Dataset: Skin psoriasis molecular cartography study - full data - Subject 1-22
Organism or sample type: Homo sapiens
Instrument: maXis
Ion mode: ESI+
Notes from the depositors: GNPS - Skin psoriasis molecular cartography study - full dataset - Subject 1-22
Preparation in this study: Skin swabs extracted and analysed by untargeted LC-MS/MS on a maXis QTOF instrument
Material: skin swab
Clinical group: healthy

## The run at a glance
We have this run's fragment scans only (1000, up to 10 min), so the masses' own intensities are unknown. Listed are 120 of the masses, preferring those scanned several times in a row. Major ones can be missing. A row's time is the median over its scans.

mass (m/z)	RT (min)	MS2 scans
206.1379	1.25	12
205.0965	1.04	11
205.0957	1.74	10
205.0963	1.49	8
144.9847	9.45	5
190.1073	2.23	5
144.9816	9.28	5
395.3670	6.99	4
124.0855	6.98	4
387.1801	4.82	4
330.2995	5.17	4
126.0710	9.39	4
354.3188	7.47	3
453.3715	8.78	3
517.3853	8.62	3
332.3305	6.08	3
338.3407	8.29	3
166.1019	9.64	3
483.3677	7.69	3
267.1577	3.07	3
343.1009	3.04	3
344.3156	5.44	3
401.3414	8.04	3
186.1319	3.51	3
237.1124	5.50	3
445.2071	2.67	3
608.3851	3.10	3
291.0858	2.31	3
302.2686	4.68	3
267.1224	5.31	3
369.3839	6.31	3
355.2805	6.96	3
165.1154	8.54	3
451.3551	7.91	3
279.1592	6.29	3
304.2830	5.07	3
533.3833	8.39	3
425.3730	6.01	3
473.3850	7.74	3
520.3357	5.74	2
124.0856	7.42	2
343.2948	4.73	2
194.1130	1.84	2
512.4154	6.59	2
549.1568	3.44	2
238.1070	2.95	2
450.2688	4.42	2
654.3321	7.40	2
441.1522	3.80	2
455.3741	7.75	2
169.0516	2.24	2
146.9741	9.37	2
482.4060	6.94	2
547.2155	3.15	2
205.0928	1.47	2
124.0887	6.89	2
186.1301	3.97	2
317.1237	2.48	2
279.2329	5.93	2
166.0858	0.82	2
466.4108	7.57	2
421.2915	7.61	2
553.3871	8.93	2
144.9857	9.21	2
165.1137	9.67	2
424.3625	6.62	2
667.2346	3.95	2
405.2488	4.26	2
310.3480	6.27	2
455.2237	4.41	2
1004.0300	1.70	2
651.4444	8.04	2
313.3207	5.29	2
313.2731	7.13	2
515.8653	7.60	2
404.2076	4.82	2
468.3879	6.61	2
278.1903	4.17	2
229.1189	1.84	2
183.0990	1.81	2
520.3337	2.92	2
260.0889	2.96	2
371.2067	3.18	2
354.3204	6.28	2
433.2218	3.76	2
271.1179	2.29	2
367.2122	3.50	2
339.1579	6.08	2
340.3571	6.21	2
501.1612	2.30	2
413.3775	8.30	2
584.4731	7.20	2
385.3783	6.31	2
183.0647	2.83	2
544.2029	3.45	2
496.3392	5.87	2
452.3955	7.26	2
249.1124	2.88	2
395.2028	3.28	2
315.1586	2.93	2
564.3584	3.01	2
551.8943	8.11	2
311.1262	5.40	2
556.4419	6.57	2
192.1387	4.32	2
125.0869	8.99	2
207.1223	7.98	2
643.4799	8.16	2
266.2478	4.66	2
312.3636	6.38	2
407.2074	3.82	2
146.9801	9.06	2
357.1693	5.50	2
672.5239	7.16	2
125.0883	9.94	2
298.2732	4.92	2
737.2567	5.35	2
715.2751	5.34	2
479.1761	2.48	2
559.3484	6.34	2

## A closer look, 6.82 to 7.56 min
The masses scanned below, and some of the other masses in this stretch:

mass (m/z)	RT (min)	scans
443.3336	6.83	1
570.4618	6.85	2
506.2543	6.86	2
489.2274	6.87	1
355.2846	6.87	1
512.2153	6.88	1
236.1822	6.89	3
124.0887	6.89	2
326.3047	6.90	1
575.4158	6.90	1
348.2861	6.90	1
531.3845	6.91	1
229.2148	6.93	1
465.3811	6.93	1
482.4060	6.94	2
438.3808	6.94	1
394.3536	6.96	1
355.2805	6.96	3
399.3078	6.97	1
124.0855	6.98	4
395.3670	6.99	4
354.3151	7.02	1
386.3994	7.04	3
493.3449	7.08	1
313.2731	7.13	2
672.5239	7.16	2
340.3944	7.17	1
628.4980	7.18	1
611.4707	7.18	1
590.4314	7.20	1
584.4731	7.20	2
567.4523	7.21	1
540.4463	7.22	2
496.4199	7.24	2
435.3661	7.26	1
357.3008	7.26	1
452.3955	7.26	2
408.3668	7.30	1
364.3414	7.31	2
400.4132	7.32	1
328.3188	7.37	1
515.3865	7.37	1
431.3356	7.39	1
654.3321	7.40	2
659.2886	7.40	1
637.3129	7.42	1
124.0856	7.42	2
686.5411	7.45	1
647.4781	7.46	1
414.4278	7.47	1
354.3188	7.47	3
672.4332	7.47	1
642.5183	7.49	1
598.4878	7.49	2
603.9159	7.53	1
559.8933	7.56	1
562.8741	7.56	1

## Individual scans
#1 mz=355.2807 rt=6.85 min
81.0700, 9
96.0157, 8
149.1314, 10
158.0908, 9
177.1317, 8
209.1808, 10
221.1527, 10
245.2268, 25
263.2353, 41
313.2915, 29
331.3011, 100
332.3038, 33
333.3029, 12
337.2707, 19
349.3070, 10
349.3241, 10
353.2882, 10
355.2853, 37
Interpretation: Precursor loses H2O to 337.2707. Fragments with one fitting formula: 81.0700 C6H9+.

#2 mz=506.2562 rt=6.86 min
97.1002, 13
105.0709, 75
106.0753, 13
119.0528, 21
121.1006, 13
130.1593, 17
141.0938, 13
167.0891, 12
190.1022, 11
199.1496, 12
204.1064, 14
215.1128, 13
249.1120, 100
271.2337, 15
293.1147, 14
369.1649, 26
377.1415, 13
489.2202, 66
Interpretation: The ion is C30H36NO6+. This scan alone may not settle the call.

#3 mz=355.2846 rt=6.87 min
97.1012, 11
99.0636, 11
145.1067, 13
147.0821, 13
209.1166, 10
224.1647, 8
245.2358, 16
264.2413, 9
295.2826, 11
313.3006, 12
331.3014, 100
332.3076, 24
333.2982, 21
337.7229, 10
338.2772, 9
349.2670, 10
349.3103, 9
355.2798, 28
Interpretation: The ion is C21H39O4+. This scan alone may not settle the call. Much of the strong signal is not assigned to this ion.

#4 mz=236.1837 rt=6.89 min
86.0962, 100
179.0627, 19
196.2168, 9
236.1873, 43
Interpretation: Ion formula probably C14H23N2O+. The selected precursor is its M+1 isotope peak. (p = 0.65)

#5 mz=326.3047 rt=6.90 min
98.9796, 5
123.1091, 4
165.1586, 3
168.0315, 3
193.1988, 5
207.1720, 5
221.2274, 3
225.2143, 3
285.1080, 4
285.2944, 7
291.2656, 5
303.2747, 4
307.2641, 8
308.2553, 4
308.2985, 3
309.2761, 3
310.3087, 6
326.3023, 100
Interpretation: The ion is C20H40NO2+.

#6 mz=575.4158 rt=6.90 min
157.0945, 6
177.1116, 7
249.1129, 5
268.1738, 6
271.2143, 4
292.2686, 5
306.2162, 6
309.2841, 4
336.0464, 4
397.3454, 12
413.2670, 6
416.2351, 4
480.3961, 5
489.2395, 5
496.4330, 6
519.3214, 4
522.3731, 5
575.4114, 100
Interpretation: Ion formula probably C29H60NaO9+. This ion alone may not settle the call.

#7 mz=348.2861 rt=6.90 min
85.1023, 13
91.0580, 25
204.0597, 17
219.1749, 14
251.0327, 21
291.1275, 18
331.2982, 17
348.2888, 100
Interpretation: The ion is C20H39NNaO2+. This ion alone may not settle the call.

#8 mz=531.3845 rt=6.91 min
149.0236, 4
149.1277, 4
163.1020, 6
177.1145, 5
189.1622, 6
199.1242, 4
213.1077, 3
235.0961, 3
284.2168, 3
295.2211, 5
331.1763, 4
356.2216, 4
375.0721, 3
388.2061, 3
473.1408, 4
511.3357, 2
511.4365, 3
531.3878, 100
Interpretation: Ion formula probably C27H56NaO8+. This ion alone may not settle the call.

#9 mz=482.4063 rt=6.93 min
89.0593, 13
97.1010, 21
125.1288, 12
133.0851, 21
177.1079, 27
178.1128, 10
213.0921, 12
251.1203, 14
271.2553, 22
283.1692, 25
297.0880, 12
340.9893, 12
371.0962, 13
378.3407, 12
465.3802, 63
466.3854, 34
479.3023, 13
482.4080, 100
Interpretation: Ion formula probably C25H56NO7+. This scan alone may not settle the call.

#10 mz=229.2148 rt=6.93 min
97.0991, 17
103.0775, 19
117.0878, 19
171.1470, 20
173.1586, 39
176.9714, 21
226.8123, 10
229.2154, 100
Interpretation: The ion is C14H29O2+. This scan alone may not settle the call. Much of the strong signal is not assigned to this ion.

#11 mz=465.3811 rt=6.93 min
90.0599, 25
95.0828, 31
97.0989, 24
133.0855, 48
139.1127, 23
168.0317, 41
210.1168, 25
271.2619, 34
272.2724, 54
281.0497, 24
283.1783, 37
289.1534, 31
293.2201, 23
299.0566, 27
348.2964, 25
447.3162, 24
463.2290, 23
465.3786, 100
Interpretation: Ion formula probably C25H53O7+. This scan alone may not settle the call. Much of the strong signal is not assigned to this ion.

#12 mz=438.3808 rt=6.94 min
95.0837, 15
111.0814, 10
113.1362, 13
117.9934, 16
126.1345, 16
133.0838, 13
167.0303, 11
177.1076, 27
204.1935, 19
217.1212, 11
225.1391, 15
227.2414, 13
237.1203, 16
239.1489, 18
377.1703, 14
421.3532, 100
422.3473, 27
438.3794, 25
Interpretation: Ion formula probably C23H52NO6+. This scan alone may not settle the call.

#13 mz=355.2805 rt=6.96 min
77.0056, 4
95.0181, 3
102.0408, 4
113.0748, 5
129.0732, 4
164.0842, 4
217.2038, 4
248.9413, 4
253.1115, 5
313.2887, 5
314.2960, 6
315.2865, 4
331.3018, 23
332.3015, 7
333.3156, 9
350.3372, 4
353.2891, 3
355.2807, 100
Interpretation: Ion formula probably C19H40NaO4+. This ion alone may not settle the call.

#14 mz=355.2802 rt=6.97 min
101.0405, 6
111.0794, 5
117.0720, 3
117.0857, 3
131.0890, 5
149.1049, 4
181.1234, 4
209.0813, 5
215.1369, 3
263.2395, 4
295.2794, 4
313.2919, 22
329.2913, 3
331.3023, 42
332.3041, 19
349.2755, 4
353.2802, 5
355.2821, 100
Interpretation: Ion formula probably C19H40NaO4+. This ion alone may not settle the call.

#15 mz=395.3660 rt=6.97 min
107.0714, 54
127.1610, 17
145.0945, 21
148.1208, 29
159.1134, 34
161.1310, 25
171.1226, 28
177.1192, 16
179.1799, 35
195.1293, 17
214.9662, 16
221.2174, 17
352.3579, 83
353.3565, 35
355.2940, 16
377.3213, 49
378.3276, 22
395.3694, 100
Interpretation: Ion formula probably C29H47+. This scan alone may not settle the call. Much of the strong signal is not assigned to this ion.

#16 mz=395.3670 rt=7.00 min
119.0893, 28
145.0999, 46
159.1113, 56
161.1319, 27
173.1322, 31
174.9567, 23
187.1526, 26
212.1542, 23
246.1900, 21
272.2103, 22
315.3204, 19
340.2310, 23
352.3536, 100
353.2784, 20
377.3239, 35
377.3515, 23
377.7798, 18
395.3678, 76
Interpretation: Ion formula probably C29H47+. This scan alone may not settle the call. Much of the strong signal is not assigned to this ion.

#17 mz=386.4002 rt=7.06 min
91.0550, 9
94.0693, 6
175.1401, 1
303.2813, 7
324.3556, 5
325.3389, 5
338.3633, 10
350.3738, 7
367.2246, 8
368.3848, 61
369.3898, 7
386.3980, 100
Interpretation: Ion formula probably C24H52NO2+.

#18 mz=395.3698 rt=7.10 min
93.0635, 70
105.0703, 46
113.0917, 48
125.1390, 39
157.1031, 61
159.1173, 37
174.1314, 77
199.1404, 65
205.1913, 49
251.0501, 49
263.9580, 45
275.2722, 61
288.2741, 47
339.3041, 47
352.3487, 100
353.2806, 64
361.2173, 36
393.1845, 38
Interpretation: Fragments with one fitting formula: 159.1173 C12H15+, 105.0703 C8H9+.

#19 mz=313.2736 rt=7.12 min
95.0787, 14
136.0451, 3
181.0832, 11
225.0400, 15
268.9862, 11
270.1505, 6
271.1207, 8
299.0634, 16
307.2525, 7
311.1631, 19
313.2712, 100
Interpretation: Ion formula probably C19H37O3+. This scan alone may not settle the call.

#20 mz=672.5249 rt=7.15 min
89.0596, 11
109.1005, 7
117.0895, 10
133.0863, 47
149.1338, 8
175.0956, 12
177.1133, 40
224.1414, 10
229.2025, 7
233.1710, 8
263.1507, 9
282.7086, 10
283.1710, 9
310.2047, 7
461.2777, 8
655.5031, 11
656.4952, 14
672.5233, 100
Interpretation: Ion formula probably C34H74NO11+. (p = 0.58). Likely class: Organooxygen compounds.
Peak formulas, by exact mass:
- 672.5233 = C34H74NO11+ (precursor)
- 656.4952 = C33H70NO11+ (loss of CH4)
- 655.5031 = C34H71O11+ (loss of NH3)
- 283.1710 = C19H23O2+
- 224.1414 = C16H18N+
- 177.1133 = C8H17O4+
- 175.0956 = C8H15O4+
- 133.0863 = C6H13O3+
- 109.1005 = C8H13+
- 89.0596 = C4H9O2+

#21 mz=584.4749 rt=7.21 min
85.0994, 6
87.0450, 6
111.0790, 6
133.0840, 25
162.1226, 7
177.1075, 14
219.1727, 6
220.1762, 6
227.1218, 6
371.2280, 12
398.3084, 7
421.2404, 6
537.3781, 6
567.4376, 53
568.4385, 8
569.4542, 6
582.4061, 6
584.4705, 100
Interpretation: Ion formula probably C30H66NO9+. This scan alone may not settle the call.

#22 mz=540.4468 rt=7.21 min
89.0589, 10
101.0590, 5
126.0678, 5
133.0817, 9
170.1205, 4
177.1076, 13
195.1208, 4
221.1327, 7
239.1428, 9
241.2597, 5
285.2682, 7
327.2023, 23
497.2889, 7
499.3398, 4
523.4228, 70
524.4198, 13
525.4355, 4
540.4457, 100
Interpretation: Ion formula probably C28H62NO8+. This ion alone may not settle the call. (p = 0.82).
Peak formulas, by exact mass:
- 540.4457 = C28H62NO8+ (precursor)
- 523.4228 = C28H59O8+ (loss of NH3)
- 327.2023 = C14H31O8+
- 101.0590 = C5H9O2+

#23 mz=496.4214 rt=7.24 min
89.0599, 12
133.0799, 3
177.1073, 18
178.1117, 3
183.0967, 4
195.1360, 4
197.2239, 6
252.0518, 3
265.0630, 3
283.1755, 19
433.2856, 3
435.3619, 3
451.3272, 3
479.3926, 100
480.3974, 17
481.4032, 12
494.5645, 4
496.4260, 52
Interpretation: Precursor loses NH3 to 479.3926. Fragments with one fitting formula: 89.0599 C4H9O2+.

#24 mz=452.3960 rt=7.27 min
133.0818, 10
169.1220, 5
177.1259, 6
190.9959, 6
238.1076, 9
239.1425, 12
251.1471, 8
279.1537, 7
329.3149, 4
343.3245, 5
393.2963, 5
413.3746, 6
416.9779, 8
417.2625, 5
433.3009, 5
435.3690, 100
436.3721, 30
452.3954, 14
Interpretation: C24H54NO6+; most likely C24H50O6 as [M+NH4]+. No structure assigned. (p = 0.88). Likely class: Organooxygen compounds. This scan alone may not settle the call.
Possible structures for C24H50O6 [M+NH4]+ (probability):
- CCCCCCCCCCCCCCOCCOCCOCCOCCOCCO, p=0.42
- none of these, p=0.58
Peak formulas, by exact mass:
- 452.3954 = C24H54NO6+ (precursor)
- 435.3690 = C24H51O6+ (loss of NH3)
- 177.1259 = C12H17O+
- 169.1220 = C10H17O2+

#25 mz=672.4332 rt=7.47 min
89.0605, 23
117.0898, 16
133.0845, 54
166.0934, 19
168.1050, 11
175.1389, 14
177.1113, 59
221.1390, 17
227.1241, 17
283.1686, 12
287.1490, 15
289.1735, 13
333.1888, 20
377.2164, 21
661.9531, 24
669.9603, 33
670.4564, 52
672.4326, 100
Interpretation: Fragments with one fitting formula: 89.0605 C4H9O2+. Possible markers: 89.0605 (polyethylene glycol unit).

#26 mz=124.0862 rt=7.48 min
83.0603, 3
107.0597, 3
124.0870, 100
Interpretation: The ion is C6H10N3+. (p = 0.99). Likely class: Diazines.
Peak formulas, by exact mass:
- 124.0870 = C6H10N3+ (precursor)
- 107.0597 = C6H7N2+ (loss of NH3)
- 83.0603 = C4H7N2+ (loss of C2H3N)

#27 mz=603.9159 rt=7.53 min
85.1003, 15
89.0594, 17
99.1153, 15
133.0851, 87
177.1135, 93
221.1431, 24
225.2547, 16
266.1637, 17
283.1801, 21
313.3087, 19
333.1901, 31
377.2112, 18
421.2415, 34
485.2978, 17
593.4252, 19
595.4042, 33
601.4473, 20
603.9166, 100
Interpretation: Fragments with one fitting formula: 89.0594 C4H9O2+, 85.1003 C6H13+. Possible markers: 89.0594 (polyethylene glycol unit).

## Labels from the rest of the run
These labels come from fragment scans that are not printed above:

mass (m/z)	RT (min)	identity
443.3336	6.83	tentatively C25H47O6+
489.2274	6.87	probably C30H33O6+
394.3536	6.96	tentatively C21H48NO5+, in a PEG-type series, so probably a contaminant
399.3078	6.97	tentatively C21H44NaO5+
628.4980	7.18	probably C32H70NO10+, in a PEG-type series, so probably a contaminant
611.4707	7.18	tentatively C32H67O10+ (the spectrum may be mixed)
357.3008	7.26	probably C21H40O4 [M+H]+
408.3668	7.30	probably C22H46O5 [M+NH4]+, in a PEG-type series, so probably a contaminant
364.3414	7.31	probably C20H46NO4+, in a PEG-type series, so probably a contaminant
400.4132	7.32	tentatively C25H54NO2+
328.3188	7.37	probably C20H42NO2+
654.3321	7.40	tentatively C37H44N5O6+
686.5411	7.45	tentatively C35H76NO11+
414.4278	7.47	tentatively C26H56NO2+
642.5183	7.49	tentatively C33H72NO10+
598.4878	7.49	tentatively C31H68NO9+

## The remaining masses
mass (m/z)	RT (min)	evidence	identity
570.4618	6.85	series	likely a PEG-type polymer or detergent, one of a series with steps of C2H4O
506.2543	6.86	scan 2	probably C30H36NO6+
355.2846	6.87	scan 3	probably C21H39O4+ (the spectrum may be mixed)
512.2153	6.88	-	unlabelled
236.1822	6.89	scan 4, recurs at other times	perhaps an isotope peak of C14H23N2O+ (perhaps background, or a peak's tail)
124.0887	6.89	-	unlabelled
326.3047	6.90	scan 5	probably C20H40NO2+
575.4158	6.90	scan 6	tentatively C29H60NaO9+
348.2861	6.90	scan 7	probably C20H39NNaO2+
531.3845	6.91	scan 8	tentatively C27H56NaO8+
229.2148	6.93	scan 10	probably C14H29O2+ (the spectrum may be mixed)
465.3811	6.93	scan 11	tentatively C25H53O7+ (the spectrum may be mixed)
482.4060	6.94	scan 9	tentatively C25H56NO7+, in a PEG-type series, so probably a contaminant
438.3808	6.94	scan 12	tentatively C23H52NO6+, in a PEG-type series, so probably a contaminant
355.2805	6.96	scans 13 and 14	tentatively C19H40NaO4+
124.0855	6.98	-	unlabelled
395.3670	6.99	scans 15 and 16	tentatively C29H47+ (the spectrum may be mixed)
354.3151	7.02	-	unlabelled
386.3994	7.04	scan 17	tentatively C24H52NO2+
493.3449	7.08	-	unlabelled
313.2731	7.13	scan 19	tentatively C19H37O3+
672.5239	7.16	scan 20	tentatively C34H74NO11+, in a PEG-type series, so probably a contaminant
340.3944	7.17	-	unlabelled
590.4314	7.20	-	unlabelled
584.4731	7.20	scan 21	tentatively C30H66NO9+, in a PEG-type series, so probably a contaminant
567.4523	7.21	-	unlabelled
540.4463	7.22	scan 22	tentatively C28H62NO8+, in a PEG-type series, so probably a contaminant
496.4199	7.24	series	likely a PEG-type polymer or detergent, one of a series with steps of C2H4O
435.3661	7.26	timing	probably [M+H]+ of the molecule that gives 452.3955 (C24H50O6), in a PEG-type series, so probably a contaminant
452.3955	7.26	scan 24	probably C24H50O6 [M+NH4]+, in a PEG-type series, so probably a contaminant
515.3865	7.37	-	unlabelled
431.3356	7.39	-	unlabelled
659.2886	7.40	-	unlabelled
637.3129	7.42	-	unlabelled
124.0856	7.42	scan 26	C6H10N3+
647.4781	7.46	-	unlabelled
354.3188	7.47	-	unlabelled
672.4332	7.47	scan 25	unlabelled
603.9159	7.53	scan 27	unlabelled
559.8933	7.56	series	likely a PEG-type polymer or detergent, one of a series with steps of C2H4O
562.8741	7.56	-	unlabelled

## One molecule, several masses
- At 7.26 min, 2 masses probably come from one molecule, C24H50O6, in a PEG-type series, so probably a contaminant: 452.3955 [M+NH4]+ and 435.3661 [M+H]+.